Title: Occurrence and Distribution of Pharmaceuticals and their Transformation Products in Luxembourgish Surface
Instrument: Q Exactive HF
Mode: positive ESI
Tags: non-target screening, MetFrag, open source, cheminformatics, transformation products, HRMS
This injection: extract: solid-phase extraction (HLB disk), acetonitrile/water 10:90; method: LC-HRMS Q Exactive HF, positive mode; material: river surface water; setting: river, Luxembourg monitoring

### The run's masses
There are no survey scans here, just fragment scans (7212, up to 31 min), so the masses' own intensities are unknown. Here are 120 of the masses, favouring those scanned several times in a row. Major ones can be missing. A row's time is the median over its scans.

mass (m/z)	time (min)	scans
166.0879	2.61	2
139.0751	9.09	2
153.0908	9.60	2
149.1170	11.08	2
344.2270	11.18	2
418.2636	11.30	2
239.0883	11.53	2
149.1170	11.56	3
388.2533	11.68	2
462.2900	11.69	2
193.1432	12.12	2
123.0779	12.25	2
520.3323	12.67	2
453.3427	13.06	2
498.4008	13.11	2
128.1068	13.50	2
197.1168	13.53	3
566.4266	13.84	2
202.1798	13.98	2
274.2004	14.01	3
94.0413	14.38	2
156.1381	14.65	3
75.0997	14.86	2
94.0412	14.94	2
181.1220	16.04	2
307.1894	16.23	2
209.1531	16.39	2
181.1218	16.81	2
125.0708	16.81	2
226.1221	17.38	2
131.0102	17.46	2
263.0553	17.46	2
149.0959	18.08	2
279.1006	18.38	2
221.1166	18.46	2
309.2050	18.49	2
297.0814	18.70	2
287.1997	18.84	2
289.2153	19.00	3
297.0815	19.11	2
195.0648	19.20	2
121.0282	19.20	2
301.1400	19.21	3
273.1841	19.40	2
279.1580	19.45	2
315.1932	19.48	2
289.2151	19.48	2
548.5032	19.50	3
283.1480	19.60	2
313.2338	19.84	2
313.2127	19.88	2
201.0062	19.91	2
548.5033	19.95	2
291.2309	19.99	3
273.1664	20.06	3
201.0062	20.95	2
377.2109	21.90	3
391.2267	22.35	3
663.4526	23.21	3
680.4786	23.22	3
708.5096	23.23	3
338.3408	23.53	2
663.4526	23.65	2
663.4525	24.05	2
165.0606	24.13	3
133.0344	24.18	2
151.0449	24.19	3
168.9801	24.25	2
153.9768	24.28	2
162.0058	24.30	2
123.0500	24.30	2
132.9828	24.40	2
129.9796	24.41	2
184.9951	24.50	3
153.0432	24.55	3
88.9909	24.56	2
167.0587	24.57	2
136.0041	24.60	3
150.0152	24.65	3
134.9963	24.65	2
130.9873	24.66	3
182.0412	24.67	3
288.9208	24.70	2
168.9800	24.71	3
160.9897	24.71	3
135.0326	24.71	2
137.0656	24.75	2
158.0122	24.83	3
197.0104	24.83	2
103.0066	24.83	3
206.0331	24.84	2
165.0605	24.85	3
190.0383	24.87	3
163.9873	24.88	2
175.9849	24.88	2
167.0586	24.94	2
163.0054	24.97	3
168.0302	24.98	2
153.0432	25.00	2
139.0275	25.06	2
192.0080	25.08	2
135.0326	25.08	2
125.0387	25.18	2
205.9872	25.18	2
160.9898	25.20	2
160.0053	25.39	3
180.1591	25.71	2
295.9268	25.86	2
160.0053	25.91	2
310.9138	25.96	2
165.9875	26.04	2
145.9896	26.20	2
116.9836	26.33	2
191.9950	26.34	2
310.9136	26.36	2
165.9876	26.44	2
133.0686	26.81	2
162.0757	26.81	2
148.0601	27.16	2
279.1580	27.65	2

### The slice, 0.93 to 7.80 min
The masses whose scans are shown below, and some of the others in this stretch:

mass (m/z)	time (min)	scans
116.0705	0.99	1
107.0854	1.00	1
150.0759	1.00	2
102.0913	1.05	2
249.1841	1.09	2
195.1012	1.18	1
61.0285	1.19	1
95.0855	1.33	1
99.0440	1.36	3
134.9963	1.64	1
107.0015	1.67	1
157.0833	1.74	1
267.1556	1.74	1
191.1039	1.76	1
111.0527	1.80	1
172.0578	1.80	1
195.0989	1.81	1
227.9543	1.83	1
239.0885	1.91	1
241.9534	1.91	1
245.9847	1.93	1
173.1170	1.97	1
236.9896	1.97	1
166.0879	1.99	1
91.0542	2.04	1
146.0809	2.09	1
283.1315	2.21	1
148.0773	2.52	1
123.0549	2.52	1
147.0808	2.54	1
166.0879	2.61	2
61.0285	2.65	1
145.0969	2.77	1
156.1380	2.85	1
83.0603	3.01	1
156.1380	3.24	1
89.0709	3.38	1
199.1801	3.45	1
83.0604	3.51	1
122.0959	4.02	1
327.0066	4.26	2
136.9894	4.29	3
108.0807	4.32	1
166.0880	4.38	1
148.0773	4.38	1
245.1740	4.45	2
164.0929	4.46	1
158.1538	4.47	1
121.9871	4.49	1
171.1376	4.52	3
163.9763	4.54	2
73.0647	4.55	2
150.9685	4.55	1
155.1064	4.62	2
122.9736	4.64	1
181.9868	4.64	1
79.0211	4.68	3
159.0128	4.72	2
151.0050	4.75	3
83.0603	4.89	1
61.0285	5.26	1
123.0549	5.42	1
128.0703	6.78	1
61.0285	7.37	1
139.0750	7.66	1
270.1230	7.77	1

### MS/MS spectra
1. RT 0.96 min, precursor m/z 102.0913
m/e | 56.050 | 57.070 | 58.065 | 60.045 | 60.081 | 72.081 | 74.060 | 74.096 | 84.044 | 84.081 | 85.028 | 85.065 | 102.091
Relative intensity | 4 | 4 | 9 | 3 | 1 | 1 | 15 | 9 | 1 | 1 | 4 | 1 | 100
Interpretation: Ion formula C5H12NO+; adduct and structure open. Likely class: Carboxylic acids and derivatives.
Fragment ions: 56.050 C3H6N+; 57.070 C4H9+; 58.065 C3H8N+; 60.045 C2H6NO+; 72.081 C4H10N+; 74.060 C3H8NO+; 74.096 C4H12N+; 84.081 C5H10N+; 85.065 C5H9O+; 102.091 C5H12NO+ (precursor)

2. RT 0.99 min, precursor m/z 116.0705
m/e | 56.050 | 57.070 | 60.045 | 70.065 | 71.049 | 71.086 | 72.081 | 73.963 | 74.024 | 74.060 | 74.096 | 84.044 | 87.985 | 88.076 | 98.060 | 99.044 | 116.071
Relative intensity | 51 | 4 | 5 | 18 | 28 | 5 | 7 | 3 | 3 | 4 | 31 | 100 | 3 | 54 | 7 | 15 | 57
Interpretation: Ion formula C5H10NO2+; adduct and structure open.
Fragment ions: 56.050 C3H6N+; 60.045 C2H6NO+; 70.065 C4H8N+; 71.049 C4H7O+; 72.081 C4H10N+; 84.044 C4H6NO+; 88.076 C4H10NO+; 98.060 C5H8NO+; 99.044 C5H7O2+; 116.071 C5H10NO2+ (precursor)

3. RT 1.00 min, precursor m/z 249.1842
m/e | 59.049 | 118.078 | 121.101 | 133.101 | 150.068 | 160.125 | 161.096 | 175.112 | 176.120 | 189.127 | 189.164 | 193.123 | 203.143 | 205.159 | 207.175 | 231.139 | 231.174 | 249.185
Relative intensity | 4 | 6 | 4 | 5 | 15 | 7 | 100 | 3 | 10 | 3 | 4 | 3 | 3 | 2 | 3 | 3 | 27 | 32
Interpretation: Best ion formula, uncertain: C16H25O2+.
Fragment ions: 133.101 C10H13+; 150.068 C9H10O2+•; 161.096 C11H13O+; 231.174 C16H23O+; 249.185 C16H25O2+ (precursor)

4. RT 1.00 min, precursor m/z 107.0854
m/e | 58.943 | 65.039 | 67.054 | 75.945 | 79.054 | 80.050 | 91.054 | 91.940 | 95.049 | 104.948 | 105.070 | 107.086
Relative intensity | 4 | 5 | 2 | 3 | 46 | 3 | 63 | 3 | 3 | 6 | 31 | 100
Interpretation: Ion formula C8H11+; adduct and structure open.
Ranked candidates for C8H12O [M+H-H2O]+: 2,5-dimethylcyclohexa-2,4-dien-1-ol, CC1=CC=C(C)C(O)C1 0.07; 1,5-dimethylcyclohexa-2,4-dien-1-ol, CC1=CC=CC(C)(O)C1 0.06; 1,4-dimethylcyclohexa-2,4-dien-1-ol, CC1=CCC(C)(O)C=C1 0.05; none of these 0.82
Fragment ions: 65.039 C5H5+; 79.054 C6H7+; 91.054 C7H7+; 107.086 C8H11+ (precursor)

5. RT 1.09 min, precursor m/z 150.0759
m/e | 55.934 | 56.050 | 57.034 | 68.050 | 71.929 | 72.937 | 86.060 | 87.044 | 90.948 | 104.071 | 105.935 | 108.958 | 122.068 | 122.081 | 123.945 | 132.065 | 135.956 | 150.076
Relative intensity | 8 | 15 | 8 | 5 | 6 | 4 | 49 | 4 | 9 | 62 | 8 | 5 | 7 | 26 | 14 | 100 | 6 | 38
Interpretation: Likely formula C5H11NO4 ([M+H]+, ion C5H12NO4+).
Ranked candidates for C5H11NO4 [M+H]+: N-[1,3-dihydroxy-2-(hydroxymethyl)propan-2-yl]formamide, O=CNC(CO)(CO)CO 0.24; N-(2,3,4-trihydroxybutyl)formamide, O=CNCC(O)C(O)CO 0.06; none of these 0.70
Fragment ions: 56.050 C3H6N+; 57.034 C3H5O+; 68.050 C4H6N+; 86.060 C4H8NO+; 87.044 C4H7O2+; 104.071 C4H10NO2+; 122.081 C4H12NO3+; 132.065 C5H10NO3+; 150.076 C5H12NO4+ (precursor)

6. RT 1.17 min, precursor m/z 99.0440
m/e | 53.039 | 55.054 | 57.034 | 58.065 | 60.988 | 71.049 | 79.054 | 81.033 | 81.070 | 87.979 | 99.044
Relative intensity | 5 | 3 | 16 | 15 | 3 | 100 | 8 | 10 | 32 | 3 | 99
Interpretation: Ion formula C5H7O2+; adduct and structure open.
Fragment ions: 53.039 C4H5+; 57.034 C3H5O+; 71.049 C4H7O+; 81.033 C5H5O+; 99.044 C5H7O2+ (precursor)

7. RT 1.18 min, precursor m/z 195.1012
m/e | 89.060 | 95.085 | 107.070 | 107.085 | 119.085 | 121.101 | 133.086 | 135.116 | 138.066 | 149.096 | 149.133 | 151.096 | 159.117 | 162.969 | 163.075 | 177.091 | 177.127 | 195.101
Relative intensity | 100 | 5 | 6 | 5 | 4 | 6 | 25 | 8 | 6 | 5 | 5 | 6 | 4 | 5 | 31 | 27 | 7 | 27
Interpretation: Ion formula C11H15O3+; adduct and structure open.
Fragment ions: 95.085 C7H11+; 107.070 C4H11O3+; 107.085 C8H11+; 119.085 C9H11+; 121.101 C9H13+; 149.096 C10H13O+; 163.075 C10H11O2+; 177.091 C11H13O2+; 195.101 C11H15O3+ (precursor)

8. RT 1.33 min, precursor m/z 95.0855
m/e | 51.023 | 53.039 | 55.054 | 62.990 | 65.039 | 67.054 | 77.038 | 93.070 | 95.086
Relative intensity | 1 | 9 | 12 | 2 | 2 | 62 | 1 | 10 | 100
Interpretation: Ion formula C7H11+; adduct and structure open.
Fragment ions: 53.039 C4H5+; 55.054 C4H7+; 67.054 C5H7+; 95.086 C7H11+ (precursor)

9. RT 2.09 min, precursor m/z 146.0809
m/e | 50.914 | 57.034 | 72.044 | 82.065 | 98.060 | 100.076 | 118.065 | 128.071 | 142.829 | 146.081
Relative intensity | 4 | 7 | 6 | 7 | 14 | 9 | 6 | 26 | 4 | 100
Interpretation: Ion formula C6H12NO3+; adduct and structure open.
Fragment ions: 57.034 C3H5O+; 72.044 C3H6NO+; 82.065 C5H8N+; 98.060 C5H8NO+; 100.076 C5H10NO+; 128.071 C6H10NO2+; 146.081 C6H12NO3+ (precursor)

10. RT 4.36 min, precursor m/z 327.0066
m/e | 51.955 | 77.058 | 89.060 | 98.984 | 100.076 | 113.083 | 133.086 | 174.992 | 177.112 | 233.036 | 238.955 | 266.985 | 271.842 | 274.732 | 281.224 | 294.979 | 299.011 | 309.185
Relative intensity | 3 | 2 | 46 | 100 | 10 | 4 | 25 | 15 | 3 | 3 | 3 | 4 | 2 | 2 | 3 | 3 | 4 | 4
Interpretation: Ion formula C9H19Cl3O4P+; adduct and structure open. Likely class: Organic phosphoric acids and derivatives.
Ranked candidates for C9H18Cl3O4P [M+H]+: Tris(1-chloro-2-propyl)phosphate, CC(CCl)OP(=O)(OC(C)CCl)OC(C)CCl 0.28; bis(1-chloropropan-2-yl) 2-chloropropyl phosphate, CC(Cl)COP(=O)(OC(C)CCl)OC(C)CCl 0.05; Tris(2-chloropropyl) phosphate, CC(Cl)COP(=O)(OCC(C)Cl)OCC(C)Cl 0.04; none of these 0.63

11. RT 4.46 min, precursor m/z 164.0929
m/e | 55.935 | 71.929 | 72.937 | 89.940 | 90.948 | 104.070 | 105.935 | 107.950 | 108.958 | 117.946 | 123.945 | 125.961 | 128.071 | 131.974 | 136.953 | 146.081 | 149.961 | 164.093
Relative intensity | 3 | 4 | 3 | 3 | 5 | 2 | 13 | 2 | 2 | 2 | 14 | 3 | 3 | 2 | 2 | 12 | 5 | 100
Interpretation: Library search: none. No confident formula. By mass alone: 146.081 C6H12NO3+, 104.070 C4H10NO2+.

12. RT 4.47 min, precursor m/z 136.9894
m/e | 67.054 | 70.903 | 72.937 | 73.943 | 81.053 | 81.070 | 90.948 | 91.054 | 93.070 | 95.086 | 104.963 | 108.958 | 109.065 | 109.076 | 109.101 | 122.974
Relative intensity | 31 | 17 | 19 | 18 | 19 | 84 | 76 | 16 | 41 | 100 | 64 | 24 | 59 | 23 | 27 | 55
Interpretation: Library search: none. No confident formula. Precursor loses C2H4 to 108.958, CH4O to 104.963, C2H6O to 90.948.

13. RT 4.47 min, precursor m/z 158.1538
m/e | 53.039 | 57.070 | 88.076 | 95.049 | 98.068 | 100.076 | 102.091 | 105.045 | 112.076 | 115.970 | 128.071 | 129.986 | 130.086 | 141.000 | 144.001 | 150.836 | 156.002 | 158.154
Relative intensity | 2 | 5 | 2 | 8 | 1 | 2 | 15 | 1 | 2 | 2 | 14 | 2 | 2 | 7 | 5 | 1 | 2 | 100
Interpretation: Best ion formula, uncertain: C9H20NO+.

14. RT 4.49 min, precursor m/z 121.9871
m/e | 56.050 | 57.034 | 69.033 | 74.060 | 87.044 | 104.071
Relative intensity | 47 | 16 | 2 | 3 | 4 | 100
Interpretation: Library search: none. No confident formula.

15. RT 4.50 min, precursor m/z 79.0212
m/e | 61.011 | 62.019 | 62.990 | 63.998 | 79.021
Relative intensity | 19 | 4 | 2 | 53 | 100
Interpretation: C2H6OS, seen as [M+H]+; assigned to Dimethyl sulfoxide, C[S+](C)[O-].
Ranked candidates for C2H6OS [M+H]+: Dimethyl sulfoxide, C[S+](C)[O-] 0.90; none of these 0.10
Fragment ions: 61.011 C2H5S+; 79.021 C2H7OS+ (precursor)

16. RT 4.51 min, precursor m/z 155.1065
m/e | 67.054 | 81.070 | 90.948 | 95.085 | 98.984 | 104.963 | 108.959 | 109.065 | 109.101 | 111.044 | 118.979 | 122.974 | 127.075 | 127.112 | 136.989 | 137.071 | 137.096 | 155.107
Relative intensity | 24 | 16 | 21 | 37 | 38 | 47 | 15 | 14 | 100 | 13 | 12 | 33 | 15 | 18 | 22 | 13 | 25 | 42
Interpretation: Likely formula C9H14O2 ([M+H]+, ion C9H15O2+).
Fragment ions: 67.054 C5H7+; 81.070 C6H9+; 95.085 C7H11+; 109.065 C7H9O+; 109.101 C8H13+; 111.044 C6H7O2+; 127.075 C7H11O2+; 127.112 C8H15O+; 137.096 C9H13O+; 155.107 C9H15O2+ (precursor)

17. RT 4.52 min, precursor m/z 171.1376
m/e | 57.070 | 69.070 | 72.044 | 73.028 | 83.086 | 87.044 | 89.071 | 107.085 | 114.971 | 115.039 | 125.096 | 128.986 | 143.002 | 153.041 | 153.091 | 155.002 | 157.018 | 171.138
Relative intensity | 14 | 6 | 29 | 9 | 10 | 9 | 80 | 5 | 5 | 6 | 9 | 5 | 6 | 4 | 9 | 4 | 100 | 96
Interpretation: Likely formula C10H18O2 ([M+H]+, ion C10H19O2+).

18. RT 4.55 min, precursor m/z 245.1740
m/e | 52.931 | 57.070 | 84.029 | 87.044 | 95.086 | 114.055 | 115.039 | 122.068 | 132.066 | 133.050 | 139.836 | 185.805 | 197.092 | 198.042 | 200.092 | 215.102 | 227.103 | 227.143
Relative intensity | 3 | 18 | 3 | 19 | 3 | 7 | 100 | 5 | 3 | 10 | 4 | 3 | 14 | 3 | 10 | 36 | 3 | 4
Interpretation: Best ion formula, uncertain: C13H25O4+.
Fragment ions: 57.070 C4H9+; 87.044 C4H7O2+; 115.039 C5H7O3+; 133.050 C5H9O4+

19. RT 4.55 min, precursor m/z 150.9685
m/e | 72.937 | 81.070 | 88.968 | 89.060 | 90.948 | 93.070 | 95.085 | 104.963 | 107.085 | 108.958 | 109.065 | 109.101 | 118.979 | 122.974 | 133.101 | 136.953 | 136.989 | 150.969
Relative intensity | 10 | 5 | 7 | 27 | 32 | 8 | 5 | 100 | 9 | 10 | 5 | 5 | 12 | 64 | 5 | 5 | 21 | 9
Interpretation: Likely inorganic or metal-containing ion.

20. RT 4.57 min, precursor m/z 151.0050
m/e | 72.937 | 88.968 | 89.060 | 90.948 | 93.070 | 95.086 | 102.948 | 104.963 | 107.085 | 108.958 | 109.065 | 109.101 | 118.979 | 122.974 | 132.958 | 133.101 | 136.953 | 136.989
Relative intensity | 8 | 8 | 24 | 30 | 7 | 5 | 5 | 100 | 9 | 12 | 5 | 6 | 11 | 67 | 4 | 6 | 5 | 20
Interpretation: Likely inorganic or metal-containing ion.

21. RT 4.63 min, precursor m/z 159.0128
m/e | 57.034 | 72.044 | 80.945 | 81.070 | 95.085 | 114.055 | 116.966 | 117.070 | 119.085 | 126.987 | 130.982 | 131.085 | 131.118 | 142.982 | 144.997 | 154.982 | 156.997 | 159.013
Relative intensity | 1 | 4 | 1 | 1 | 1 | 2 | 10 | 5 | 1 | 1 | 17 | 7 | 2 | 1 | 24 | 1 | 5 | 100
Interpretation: Likely inorganic or metal-containing ion. This scan alone may not settle the call.

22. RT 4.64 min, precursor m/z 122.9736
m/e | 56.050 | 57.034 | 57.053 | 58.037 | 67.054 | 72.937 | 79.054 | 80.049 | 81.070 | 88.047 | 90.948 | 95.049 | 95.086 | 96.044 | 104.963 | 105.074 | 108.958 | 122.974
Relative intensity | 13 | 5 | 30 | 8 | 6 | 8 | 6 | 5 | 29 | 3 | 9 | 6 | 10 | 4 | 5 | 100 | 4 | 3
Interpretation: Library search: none. No confident formula.

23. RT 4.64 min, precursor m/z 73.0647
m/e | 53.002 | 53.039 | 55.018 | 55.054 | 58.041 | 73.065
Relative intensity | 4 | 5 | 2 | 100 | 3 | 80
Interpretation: Likely formula C4H8O ([M+H]+, ion C4H9O+). Likely class: Organooxygen compounds.
Ranked candidates for C4H8O [M+H]+: Butanone, CCC(C)=O 0.47; 2-methylpropanal, CC(C)C=O 0.11; none of these 0.42
Fragment ions: 55.054 C4H7+; 73.065 C4H9O+ (precursor)

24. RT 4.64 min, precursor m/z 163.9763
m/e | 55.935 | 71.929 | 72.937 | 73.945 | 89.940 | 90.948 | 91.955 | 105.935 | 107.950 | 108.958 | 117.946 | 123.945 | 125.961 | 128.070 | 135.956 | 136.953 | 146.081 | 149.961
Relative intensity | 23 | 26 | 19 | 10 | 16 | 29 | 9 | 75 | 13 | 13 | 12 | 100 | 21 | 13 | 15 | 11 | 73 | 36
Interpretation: Likely inorganic or metal-containing ion.

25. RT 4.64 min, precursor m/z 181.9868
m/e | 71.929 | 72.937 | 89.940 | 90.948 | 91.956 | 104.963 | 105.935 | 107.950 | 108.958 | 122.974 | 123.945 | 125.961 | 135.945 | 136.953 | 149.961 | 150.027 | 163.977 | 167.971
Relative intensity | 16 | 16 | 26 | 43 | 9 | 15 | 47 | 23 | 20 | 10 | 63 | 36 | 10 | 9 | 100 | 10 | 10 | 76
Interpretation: Likely inorganic or metal-containing ion.

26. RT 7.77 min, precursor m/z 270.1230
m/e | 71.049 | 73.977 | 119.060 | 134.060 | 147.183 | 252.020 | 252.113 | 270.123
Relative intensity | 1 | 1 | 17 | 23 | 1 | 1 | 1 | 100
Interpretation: Likely formula C15H15N3O2 ([M+H]+, ion C15H16N3O2+).
Fragment ions: 119.060 C7H7N2+; 134.060 C8H8NO+; 252.113 C15H14N3O+; 270.123 C15H16N3O2+ (precursor)

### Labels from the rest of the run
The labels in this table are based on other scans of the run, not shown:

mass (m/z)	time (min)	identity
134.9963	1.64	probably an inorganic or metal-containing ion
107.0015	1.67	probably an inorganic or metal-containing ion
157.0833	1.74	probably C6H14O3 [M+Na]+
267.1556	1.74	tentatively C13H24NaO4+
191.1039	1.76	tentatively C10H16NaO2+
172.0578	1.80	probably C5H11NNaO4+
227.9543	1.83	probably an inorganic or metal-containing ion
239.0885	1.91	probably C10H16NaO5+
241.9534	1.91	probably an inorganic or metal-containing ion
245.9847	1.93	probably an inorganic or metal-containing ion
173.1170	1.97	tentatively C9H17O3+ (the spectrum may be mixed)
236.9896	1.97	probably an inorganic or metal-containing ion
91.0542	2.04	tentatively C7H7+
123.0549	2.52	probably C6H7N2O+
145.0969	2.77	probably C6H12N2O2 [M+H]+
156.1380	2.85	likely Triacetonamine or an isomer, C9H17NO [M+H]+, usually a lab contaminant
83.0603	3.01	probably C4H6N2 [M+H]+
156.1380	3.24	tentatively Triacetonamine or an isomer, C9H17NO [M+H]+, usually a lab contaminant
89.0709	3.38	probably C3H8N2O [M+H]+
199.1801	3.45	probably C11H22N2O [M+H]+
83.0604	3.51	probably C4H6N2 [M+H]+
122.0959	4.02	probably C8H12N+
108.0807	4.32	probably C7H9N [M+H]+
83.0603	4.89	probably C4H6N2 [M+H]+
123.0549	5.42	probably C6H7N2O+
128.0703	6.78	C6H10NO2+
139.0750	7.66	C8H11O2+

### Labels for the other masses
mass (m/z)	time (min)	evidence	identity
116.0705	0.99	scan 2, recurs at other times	C5H10NO2+ (perhaps background, or a peak's tail)
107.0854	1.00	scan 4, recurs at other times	C8H11+ (perhaps background, or a peak's tail)
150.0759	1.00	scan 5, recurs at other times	probably C5H11NO4 [M+H]+ (perhaps background, or a peak's tail)
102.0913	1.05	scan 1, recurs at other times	C5H12NO+ (perhaps background, or a peak's tail)
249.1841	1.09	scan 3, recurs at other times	tentatively C16H25O2+ (perhaps background, or a peak's tail)
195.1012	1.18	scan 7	C11H15O3+
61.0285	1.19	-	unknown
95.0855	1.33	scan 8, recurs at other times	C7H11+ (perhaps background, or a peak's tail)
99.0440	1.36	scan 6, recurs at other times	C5H7O2+ (perhaps background, or a peak's tail)
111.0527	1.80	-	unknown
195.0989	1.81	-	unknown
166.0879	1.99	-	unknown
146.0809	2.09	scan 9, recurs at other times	C6H12NO3+ (perhaps background, or a peak's tail)
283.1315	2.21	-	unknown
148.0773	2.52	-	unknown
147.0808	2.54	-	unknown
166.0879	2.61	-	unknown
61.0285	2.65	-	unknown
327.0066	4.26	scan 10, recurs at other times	C9H19Cl3O4P+ (perhaps background, or a peak's tail)
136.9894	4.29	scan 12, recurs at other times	unknown (perhaps background, or a peak's tail)
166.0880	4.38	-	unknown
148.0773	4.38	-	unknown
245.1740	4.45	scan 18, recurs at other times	tentatively C13H25O4+ (perhaps background, or a peak's tail)
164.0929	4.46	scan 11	unknown
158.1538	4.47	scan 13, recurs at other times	tentatively C9H20NO+ (perhaps background, or a peak's tail)
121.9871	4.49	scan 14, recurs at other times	unknown (perhaps background, or a peak's tail)
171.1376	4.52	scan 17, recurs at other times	probably C10H18O2 [M+H]+ (perhaps background, or a peak's tail)
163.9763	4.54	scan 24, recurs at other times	probably an inorganic or metal-containing ion (perhaps background, or a peak's tail)
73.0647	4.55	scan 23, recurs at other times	probably C4H8O [M+H]+ (perhaps background, or a peak's tail)
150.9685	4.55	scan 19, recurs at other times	probably an inorganic or metal-containing ion (perhaps background, or a peak's tail)
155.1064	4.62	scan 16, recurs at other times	probably C9H14O2 [M+H]+ (perhaps background, or a peak's tail)
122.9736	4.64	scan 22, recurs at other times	unknown (perhaps background, or a peak's tail)
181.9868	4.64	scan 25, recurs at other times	probably an inorganic or metal-containing ion (perhaps background, or a peak's tail)
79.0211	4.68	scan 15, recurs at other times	Dimethyl sulfoxide, C2H6OS [M+H]+, usually a lab contaminant (perhaps background, or a peak's tail)
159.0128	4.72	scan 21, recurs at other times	probably an inorganic or metal-containing ion (perhaps background, or a peak's tail)
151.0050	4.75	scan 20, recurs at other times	probably an inorganic or metal-containing ion (perhaps background, or a peak's tail)
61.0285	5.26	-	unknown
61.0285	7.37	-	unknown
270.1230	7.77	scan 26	probably C15H15N3O2 [M+H]+